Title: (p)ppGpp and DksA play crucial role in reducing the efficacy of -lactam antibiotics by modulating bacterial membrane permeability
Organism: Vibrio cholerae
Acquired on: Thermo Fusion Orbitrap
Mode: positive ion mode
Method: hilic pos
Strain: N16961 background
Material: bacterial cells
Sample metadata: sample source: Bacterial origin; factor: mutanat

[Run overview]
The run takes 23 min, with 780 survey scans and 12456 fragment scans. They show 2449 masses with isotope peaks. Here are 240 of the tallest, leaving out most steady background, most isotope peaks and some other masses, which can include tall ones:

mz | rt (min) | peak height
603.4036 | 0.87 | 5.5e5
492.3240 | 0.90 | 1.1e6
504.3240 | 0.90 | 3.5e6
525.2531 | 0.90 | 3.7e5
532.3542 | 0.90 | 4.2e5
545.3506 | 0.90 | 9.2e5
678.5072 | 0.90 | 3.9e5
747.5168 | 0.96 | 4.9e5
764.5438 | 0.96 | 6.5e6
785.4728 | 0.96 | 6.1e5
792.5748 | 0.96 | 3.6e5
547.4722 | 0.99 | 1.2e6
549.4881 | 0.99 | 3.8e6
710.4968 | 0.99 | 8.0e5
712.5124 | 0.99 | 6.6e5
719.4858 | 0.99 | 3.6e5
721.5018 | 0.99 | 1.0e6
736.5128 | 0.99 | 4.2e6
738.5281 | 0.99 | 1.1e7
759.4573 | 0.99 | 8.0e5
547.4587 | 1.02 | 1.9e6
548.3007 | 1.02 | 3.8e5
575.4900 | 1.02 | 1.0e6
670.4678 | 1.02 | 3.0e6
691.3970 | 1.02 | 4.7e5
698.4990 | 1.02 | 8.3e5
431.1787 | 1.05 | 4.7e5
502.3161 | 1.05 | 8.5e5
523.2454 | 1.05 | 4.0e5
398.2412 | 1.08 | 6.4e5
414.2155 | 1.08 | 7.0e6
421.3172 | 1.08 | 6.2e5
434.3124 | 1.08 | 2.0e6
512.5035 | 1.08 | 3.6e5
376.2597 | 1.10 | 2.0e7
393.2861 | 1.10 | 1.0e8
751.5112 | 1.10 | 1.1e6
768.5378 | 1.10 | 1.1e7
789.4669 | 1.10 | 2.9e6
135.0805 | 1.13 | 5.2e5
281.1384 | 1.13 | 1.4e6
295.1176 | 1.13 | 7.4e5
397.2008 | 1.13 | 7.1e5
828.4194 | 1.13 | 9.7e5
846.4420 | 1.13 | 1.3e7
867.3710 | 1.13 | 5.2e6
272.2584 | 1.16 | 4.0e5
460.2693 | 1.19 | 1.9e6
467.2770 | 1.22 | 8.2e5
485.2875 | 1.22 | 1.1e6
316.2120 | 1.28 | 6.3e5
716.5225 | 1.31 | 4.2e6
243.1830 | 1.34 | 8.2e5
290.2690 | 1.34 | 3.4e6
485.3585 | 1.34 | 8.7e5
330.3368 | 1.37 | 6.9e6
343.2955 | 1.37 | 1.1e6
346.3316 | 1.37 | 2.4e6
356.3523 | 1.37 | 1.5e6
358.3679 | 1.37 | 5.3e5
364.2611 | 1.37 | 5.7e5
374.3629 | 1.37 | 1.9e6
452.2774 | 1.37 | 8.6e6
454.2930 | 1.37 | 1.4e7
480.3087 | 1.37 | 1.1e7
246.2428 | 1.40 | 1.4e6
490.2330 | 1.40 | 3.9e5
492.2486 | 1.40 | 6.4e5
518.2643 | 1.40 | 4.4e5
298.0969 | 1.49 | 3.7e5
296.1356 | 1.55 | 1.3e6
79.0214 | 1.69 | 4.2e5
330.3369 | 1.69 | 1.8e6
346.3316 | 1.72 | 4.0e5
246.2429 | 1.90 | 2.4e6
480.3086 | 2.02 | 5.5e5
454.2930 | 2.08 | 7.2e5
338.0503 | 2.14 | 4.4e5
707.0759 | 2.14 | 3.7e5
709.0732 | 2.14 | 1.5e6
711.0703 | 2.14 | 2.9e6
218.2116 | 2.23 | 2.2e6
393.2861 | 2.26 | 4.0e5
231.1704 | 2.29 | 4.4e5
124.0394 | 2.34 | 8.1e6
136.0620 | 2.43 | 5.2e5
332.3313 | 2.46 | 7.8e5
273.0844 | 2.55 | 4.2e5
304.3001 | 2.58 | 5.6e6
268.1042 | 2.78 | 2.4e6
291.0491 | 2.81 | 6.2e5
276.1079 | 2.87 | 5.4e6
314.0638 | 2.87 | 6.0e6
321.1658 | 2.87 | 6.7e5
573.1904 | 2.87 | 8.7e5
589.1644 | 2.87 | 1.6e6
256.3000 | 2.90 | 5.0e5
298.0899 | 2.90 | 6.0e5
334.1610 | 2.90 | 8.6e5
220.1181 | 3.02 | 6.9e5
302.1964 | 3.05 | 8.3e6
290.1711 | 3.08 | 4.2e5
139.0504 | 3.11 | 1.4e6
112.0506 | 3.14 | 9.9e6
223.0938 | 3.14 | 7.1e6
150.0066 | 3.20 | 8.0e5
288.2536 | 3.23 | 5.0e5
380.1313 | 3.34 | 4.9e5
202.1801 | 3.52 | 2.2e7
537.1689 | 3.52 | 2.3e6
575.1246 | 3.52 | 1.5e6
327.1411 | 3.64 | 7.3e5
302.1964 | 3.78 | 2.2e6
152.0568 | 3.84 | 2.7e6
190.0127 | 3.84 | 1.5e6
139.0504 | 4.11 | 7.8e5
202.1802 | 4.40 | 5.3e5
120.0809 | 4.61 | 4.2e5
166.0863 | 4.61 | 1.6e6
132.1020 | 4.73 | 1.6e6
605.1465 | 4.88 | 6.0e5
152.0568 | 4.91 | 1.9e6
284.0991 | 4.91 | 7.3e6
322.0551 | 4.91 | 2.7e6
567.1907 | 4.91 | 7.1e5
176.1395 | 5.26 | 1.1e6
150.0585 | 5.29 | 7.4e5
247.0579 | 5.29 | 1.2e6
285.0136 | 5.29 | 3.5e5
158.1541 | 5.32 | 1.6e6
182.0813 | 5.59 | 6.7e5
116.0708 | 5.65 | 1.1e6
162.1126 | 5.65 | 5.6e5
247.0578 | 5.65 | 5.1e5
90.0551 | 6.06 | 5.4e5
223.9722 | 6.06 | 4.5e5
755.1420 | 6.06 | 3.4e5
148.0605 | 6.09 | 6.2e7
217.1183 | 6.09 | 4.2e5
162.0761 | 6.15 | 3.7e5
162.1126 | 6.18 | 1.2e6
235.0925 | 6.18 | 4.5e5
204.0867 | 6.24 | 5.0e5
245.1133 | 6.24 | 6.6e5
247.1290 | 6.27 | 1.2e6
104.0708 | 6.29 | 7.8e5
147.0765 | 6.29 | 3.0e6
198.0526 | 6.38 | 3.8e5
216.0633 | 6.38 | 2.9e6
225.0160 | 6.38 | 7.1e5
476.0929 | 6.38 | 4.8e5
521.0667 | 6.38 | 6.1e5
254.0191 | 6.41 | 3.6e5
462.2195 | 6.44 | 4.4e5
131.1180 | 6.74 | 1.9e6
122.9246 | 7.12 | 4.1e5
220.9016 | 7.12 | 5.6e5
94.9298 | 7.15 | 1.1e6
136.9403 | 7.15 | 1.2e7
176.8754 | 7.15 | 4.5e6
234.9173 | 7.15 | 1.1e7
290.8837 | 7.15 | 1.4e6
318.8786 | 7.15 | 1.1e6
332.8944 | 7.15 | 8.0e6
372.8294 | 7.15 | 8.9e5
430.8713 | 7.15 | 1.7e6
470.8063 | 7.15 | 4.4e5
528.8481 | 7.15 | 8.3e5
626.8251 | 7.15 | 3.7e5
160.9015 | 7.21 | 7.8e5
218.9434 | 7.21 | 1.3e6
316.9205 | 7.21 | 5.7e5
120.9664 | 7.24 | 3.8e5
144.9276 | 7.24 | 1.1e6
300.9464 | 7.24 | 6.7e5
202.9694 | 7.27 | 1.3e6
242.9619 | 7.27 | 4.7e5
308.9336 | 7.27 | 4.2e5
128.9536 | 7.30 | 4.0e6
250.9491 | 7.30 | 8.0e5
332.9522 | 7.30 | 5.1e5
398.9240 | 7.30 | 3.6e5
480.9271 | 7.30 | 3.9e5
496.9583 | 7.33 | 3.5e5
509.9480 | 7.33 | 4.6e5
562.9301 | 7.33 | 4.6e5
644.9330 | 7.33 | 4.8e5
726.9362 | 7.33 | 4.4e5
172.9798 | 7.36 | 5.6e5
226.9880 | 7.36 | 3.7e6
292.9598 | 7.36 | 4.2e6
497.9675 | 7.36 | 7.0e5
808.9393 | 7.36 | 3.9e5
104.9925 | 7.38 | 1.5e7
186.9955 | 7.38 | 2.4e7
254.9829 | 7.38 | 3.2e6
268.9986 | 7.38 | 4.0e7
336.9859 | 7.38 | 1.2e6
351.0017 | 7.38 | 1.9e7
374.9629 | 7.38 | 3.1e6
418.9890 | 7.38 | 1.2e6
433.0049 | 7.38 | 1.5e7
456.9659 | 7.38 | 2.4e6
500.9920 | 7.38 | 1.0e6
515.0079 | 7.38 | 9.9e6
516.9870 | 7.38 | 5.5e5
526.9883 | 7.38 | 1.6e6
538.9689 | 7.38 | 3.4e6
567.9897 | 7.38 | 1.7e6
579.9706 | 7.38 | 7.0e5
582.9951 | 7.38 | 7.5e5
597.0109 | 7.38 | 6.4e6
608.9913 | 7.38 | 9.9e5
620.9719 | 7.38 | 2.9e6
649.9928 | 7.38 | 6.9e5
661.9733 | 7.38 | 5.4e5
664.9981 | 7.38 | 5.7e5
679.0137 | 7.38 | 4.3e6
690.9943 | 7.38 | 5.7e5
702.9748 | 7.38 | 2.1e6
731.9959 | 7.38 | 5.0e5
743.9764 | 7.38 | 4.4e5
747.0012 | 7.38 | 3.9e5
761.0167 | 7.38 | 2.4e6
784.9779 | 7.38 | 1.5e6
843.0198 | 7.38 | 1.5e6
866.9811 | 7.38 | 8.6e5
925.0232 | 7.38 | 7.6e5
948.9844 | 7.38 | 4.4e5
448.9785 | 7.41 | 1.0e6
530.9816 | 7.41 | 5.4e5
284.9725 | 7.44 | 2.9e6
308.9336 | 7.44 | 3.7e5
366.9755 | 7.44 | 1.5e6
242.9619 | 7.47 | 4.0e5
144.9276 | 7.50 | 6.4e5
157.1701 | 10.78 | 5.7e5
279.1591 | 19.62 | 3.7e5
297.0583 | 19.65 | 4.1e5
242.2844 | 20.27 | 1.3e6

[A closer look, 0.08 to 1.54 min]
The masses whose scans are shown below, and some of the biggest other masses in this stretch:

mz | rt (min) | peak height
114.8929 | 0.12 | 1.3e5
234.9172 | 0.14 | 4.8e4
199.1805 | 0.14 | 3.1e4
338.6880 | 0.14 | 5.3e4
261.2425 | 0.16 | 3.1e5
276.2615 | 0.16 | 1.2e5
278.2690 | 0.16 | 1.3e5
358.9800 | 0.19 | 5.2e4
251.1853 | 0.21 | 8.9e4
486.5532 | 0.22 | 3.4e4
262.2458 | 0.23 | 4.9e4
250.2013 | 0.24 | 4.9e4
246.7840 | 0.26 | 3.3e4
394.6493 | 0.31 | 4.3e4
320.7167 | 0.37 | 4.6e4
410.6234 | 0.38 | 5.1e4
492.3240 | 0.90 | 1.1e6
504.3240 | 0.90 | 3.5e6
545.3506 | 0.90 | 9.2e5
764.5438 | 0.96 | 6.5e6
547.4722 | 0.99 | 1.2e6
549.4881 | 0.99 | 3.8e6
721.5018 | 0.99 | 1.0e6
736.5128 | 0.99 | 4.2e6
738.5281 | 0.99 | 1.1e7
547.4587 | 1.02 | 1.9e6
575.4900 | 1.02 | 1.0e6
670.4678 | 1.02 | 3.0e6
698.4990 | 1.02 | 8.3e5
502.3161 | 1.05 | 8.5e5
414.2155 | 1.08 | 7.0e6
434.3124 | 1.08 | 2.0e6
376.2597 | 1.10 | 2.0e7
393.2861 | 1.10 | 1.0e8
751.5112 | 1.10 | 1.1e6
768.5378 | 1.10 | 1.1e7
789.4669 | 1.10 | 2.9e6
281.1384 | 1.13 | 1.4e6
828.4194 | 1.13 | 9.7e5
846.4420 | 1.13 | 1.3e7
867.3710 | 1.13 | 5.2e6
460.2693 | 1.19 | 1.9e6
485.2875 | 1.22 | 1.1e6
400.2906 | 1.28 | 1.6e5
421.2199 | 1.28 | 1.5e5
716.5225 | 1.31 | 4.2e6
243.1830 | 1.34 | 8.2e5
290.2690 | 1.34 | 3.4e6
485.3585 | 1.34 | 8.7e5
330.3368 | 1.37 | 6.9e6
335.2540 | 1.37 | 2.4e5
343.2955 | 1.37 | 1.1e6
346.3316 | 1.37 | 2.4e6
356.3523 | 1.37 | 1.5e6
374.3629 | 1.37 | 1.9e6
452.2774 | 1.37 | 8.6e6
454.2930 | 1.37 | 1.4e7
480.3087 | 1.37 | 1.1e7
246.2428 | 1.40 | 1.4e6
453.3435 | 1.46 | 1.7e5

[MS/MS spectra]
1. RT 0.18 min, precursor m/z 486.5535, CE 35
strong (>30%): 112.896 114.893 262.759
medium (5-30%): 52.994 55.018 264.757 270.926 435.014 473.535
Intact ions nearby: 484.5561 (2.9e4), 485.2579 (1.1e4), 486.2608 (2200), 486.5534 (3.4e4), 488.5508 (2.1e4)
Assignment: Reads as inorganic or metal-containing ion.

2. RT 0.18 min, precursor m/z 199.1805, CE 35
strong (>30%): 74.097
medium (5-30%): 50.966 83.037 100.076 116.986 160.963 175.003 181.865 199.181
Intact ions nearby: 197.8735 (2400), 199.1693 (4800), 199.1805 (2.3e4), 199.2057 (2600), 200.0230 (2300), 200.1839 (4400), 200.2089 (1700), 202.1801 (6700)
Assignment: Tentative composition C11H23N2O+.
Possible structures for C11H22N2O [M+H]+ (probability):
- 42% 3-cyclohexyl-1,1-diethylurea, CCN(CC)C(=O)NC1CCCCC1
- 58% other
Peak formulas, by exact mass:
- m/z 74.097 C4H12N+
- m/z 100.076 C5H10NO+ (C6H13N lost)
- m/z 199.181 C11H23N2O+ precursor

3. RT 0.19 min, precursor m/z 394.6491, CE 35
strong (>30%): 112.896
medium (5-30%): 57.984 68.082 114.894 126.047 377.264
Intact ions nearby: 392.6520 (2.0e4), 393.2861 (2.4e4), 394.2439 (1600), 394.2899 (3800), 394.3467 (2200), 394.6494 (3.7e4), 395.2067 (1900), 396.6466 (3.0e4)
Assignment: Reads as inorganic or metal-containing ion. A better scan would help confirm this.

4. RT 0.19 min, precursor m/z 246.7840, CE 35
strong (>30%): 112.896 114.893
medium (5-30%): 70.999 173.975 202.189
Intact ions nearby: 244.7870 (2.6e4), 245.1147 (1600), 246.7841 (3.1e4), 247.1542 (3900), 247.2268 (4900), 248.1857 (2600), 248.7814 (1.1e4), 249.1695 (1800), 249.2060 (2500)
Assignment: Reads as inorganic or metal-containing ion.

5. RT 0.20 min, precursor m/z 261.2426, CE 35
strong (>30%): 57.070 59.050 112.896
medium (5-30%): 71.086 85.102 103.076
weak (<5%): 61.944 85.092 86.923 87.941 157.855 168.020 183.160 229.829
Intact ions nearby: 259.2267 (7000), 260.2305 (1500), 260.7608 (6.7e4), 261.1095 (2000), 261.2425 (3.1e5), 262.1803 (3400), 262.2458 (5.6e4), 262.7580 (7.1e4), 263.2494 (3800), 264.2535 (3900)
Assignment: Ion C15H33O3+, likely [M+H]+ of C15H32O3; structure open.
Possible structures for C15H32O3 [M+H]+ (probability):
- 45% 1-[2-(2-methoxyethoxy)ethoxy]decane, CCCCCCCCCCOCCOCCOC
- 55% other
Peak formulas, by exact mass:
- m/z 57.070 C4H9+
- m/z 59.050 C3H7O+
- m/z 71.086 C5H11+
- m/z 85.102 C6H13+
- m/z 103.076 C5H11O2+

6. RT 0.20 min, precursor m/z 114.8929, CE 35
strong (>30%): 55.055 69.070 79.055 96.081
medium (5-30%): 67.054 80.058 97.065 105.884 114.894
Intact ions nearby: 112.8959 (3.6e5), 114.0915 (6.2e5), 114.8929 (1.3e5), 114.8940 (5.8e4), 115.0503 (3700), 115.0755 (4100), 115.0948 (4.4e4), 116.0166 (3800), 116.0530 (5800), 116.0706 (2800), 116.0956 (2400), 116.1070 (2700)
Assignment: No confident match or formula.

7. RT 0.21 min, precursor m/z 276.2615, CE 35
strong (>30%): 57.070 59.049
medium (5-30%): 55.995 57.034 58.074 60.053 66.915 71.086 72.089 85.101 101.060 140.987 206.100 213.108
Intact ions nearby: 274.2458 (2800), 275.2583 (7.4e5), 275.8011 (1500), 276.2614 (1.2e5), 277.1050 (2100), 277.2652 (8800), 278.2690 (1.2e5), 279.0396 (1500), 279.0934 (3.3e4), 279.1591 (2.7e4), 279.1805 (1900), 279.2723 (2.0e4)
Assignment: Ion C16H35O3+, likely [M+H]+ of C16H34O3; structure open. What was isolated is the M+1 isotope of that ion.

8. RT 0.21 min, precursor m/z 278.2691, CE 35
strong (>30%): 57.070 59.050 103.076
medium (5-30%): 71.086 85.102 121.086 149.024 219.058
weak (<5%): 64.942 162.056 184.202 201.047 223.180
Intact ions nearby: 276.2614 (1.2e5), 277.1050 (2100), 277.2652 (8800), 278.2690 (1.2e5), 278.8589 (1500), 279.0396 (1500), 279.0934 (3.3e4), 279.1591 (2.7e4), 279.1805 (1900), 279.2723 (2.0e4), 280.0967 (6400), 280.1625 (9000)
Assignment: [M+NH4]+ of C15H32O3; a weak lead is 1-[2-(2-methoxyethoxy)ethoxy]decane, CCCCCCCCCCOCCOCCOC or something close to it.
Peak formulas, by exact mass:
- m/z 57.070 C4H9+
- m/z 59.050 C3H7O+
- m/z 71.086 C5H11+
- m/z 85.102 C6H13+
- m/z 103.076 C5H11O2+
- m/z 121.086 C5H13O3+

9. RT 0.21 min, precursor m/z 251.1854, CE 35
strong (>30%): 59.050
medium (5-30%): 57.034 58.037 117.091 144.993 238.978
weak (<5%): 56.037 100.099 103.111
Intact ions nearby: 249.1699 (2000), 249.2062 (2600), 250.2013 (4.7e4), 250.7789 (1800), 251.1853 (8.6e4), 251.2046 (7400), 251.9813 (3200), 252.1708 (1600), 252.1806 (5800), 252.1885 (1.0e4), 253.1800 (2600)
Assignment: [M+H]+ of C12H26O5; a weak lead is Tetrapropylene glycol, CC(O)COC(C)COC(C)COC(C)CO or something close to it. Likely class: Organooxygen compounds.
Possible structures for C12H26O5 [M+H]+ (probability):
- 32% Tetrapropylene glycol, CC(O)COC(C)COC(C)COC(C)CO
- 7% CC(O)COCC(C)OC(C)COCC(C)O
- 6% 1-[2-[2-(2-hydroxypropoxy)propoxy]propoxy]propan-2-ol, CC(O)COCC(C)OCC(C)OCC(C)O
- 4% 3-[3-[3-(3-hydroxypropoxy)propoxy]propoxy]propan-1-ol, OCCCOCCCOCCCOCCCO
- 51% other
Peak formulas, by exact mass:
- m/z 57.034 C3H5O+
- m/z 59.050 C3H7O+
- m/z 117.091 C6H13O2+

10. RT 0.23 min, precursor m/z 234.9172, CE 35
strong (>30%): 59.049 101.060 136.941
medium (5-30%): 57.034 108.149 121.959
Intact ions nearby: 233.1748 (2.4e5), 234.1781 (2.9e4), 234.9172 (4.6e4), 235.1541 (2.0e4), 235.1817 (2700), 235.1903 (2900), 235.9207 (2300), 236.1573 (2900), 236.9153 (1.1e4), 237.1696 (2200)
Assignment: Losses from the precursor: H3PO4 to 136.941. The spectrum may be mixed.

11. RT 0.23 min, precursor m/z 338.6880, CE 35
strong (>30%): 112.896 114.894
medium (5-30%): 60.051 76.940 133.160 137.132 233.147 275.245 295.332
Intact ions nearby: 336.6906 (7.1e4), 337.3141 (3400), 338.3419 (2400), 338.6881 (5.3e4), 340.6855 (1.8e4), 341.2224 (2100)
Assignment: Reads as inorganic or metal-containing ion. A better scan would help confirm this.

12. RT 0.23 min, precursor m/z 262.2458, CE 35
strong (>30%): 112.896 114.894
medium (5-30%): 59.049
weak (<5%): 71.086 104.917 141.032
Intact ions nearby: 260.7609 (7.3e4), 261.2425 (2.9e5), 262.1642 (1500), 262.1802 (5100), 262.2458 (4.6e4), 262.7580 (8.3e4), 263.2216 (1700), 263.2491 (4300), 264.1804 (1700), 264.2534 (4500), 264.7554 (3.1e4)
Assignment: Ion formula C15H33O3+; adduct and structure open. What was isolated is the M+1 isotope of that ion. The spectrum may be mixed.

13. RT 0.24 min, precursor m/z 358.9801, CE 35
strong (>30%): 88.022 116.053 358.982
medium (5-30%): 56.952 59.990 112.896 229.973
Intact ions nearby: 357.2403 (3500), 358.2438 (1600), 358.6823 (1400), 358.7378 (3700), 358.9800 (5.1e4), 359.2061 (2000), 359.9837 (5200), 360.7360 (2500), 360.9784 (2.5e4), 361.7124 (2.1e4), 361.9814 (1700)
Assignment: Probably not a sample metabolite as such: aluminium adduct ion, AlC15H8O7S+.

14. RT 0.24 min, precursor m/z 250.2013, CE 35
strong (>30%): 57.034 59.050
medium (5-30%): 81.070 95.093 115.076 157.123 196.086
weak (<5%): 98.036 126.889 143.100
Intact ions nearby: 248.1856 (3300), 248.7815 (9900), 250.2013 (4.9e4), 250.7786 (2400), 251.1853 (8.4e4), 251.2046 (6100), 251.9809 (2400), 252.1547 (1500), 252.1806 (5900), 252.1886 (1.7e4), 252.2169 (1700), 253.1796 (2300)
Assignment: Tentative composition C12H28NO4+.
Possible structures for C12H24O4 [M+NH4]+ (probability):
- 31% C=CCOCC(C)OCC(C)OCC(C)O
- 5% 2-[2-(2-prop-2-enoxypropoxy)propoxy]propan-1-ol, C=CCOC(C)COC(C)COC(C)CO
- 64% other
Peak formulas, by exact mass:
- m/z 57.034 C3H5O+
- m/z 59.050 C3H7O+
- m/z 81.070 C6H9+
- m/z 115.076 C6H11O2+
- m/z 157.123 C9H17O2+

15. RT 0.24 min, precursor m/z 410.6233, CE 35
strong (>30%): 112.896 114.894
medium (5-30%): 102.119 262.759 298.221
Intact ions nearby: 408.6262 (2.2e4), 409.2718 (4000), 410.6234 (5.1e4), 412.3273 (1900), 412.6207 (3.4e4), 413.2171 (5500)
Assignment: Reads as inorganic or metal-containing ion. A better scan would help confirm this.

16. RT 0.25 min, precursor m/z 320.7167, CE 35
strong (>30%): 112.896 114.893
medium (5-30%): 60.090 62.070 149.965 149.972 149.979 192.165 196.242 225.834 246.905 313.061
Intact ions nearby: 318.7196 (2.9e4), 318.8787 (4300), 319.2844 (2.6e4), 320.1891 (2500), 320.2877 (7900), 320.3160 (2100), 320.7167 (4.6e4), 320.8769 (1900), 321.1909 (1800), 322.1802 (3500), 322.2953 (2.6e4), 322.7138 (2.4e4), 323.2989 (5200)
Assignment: Reads as inorganic or metal-containing ion.

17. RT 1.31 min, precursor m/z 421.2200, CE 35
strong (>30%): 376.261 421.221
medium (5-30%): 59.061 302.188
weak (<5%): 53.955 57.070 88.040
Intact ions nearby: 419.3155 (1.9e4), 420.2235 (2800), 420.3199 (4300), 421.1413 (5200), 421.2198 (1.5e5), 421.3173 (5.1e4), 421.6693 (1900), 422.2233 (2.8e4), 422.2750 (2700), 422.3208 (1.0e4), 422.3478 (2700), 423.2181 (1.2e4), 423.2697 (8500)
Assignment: Ion formula C18H38KO8+; adduct and structure open. This ion alone may not settle the call.

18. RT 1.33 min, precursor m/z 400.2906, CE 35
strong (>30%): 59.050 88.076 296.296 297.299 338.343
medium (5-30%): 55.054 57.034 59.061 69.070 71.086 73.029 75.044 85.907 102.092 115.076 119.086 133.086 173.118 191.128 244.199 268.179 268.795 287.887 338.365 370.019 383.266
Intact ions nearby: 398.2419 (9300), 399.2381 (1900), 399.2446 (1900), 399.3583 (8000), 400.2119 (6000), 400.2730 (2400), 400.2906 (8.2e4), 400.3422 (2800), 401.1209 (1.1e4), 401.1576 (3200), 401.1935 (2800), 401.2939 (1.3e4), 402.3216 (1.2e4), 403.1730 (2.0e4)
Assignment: Ion formula C18H42NO8+; adduct and structure open. A better scan would help confirm this.
Peak formulas, by exact mass:
- m/z 55.054 C4H7+
- m/z 57.034 C3H5O+
- m/z 59.050 C3H7O+
- m/z 69.070 C5H9+
- m/z 71.086 C5H11+
- m/z 73.029 C3H5O2+
- m/z 75.044 C3H7O2+
- m/z 115.076 C6H11O2+
- m/z 119.086 C9H11+
- m/z 133.086 C6H13O3+
- m/z 173.118 C9H17O3+
- m/z 191.128 C9H19O4+
- m/z 383.266 C18H39O8+ (NH3 lost)

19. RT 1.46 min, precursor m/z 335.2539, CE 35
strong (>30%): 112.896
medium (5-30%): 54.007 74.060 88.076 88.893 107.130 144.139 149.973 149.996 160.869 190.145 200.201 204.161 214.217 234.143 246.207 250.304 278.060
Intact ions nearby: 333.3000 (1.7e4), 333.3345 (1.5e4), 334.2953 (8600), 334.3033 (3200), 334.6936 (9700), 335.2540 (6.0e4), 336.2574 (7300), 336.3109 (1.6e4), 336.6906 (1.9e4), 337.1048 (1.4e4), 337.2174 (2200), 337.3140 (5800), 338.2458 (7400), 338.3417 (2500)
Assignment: Unassigned.

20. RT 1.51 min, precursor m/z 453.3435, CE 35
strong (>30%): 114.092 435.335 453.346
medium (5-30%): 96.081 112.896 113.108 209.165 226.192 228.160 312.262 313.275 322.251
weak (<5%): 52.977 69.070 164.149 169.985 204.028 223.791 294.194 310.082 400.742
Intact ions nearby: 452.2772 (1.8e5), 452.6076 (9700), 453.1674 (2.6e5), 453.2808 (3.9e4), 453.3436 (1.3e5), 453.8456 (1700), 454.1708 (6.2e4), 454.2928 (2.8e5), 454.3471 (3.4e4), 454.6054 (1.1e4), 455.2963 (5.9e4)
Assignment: Tentative composition C24H45N4O4+. The spectrum may be mixed.
Peak formulas, by exact mass:
- m/z 69.070 C5H9+
- m/z 96.081 C6H10N+
- m/z 113.108 C6H13N2+
- m/z 114.092 C6H12NO+
- m/z 209.165 C12H21N2O+
- m/z 226.192 C12H24N3O+
- m/z 228.160 C12H22NO3+
- m/z 294.194 C16H26N2O3+•
- m/z 313.275 C19H37O3+
- m/z 322.251 C18H32N3O2+
- m/z 435.335 C24H43N4O3+ (H2O lost)
- m/z 453.346 C24H45N4O4+ precursor

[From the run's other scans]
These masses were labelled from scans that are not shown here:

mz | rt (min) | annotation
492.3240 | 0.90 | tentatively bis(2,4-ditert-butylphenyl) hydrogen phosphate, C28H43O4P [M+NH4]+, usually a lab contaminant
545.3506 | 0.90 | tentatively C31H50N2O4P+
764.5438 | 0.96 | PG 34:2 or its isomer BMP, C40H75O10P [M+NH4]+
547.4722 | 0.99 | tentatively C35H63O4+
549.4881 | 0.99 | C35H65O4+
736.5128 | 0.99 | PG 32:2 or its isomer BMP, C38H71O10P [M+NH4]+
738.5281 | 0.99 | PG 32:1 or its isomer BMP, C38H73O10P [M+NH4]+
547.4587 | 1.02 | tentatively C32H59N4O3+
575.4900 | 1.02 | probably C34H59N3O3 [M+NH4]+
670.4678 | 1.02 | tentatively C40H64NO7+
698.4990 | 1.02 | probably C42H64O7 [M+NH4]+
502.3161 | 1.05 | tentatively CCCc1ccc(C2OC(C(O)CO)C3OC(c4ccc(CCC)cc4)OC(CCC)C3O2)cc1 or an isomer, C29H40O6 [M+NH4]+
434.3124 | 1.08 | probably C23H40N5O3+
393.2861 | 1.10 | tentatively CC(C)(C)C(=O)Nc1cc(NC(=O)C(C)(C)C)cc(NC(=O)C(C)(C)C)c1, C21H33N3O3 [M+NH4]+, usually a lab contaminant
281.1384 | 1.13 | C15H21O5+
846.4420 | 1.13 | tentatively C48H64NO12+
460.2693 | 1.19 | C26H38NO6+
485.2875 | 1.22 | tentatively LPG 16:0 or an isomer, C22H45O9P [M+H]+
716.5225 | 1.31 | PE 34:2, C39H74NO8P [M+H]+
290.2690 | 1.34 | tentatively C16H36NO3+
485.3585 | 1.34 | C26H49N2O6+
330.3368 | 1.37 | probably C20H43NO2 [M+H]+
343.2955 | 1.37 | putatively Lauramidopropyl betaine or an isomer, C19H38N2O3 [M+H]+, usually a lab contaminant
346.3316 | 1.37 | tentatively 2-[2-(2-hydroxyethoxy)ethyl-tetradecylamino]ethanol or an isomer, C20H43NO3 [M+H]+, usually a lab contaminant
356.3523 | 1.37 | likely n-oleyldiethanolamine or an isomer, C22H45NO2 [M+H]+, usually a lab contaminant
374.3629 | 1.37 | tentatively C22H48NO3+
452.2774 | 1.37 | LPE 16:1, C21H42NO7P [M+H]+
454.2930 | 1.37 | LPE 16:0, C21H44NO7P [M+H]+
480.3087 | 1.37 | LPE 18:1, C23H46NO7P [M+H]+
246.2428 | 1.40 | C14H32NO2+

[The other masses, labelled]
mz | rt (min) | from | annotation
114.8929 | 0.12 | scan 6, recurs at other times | no label (perhaps background, or a peak's tail)
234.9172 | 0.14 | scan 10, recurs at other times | no label (perhaps background, or a peak's tail)
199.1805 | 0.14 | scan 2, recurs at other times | tentatively C11H23N2O+ (perhaps background, or a peak's tail)
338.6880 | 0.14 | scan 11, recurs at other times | probably an inorganic or metal-containing ion (perhaps background, or a peak's tail)
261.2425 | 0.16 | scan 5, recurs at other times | probably C15H32O3 [M+H]+ (perhaps background, or a peak's tail)
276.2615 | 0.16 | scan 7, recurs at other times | perhaps an isotope peak of C16H35O3+ (perhaps background, or a peak's tail)
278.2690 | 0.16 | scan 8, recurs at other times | tentatively 1-[2-(2-methoxyethoxy)ethoxy]decane or an isomer, C15H32O3 [M+NH4]+, usually a lab contaminant (perhaps background, or a peak's tail)
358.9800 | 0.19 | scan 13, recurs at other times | probably an aluminium adduct ion (perhaps background, or a peak's tail)
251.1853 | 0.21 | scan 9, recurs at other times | tentatively Tetrapropylene glycol or an isomer, C12H26O5 [M+H]+, usually a lab contaminant (perhaps background, or a peak's tail)
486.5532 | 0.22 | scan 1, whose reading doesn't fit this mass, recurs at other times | no label (perhaps background, or a peak's tail)
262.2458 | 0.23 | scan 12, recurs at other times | perhaps an isotope peak of C15H33O3+ (perhaps background, or a peak's tail)
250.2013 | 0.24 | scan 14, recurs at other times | tentatively C12H28NO4+ (perhaps background, or a peak's tail)
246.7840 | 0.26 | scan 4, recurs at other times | probably an inorganic or metal-containing ion (perhaps background, or a peak's tail)
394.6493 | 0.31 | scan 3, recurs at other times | probably an inorganic or metal-containing ion (perhaps background, or a peak's tail)
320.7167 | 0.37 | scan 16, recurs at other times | probably an inorganic or metal-containing ion (perhaps background, or a peak's tail)
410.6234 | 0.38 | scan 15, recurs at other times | probably an inorganic or metal-containing ion (perhaps background, or a peak's tail)
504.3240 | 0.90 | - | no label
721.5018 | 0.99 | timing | probably [M+H]+ of the molecule that gives 738.5281 (PG 32:1 or its isomer BMP)
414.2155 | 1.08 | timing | probably [M+K]+ of the molecule that gives 393.2861 (C21H33N3O3), usually a lab contaminant
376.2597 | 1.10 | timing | probably [M+H]+ of the molecule that gives 393.2861 (C21H33N3O3), usually a lab contaminant
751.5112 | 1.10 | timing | probably [2M+H]+ of the molecule that gives 393.2861 (C21H33N3O3), usually a lab contaminant
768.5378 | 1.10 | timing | probably [2M+NH4]+ of the molecule that gives 393.2861 (C21H33N3O3), usually a lab contaminant
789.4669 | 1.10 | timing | probably [2M+K]+ of the molecule that gives 393.2861 (C21H33N3O3), usually a lab contaminant
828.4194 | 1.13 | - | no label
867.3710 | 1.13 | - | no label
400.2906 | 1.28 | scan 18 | probably C18H42NO8+
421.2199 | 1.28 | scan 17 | probably C18H38KO8+
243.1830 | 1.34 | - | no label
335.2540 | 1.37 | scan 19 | no label
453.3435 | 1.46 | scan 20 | tentatively C24H45N4O4+ (the spectrum may be mixed)

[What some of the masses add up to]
- At 0.99 min, 2 masses probably come from one molecule, PG 32:1 or its isomer BMP (C38H73O10P): 738.5281 [M+NH4]+ and 721.5018 [M+H]+.
- At 1.10 min, 6 masses probably come from one molecule, tentatively CC(C)(C)C(=O)Nc1cc(NC(=O)C(C)(C)C)cc(NC(=O)C(C)(C)C)c1 (C21H33N3O3), usually a lab contaminant: 393.2861 [M+NH4]+, 376.2597 [M+H]+, 414.2155 [M+K]+, 751.5112 [2M+H]+, 768.5378 [2M+NH4]+ and 789.4669 [2M+K]+.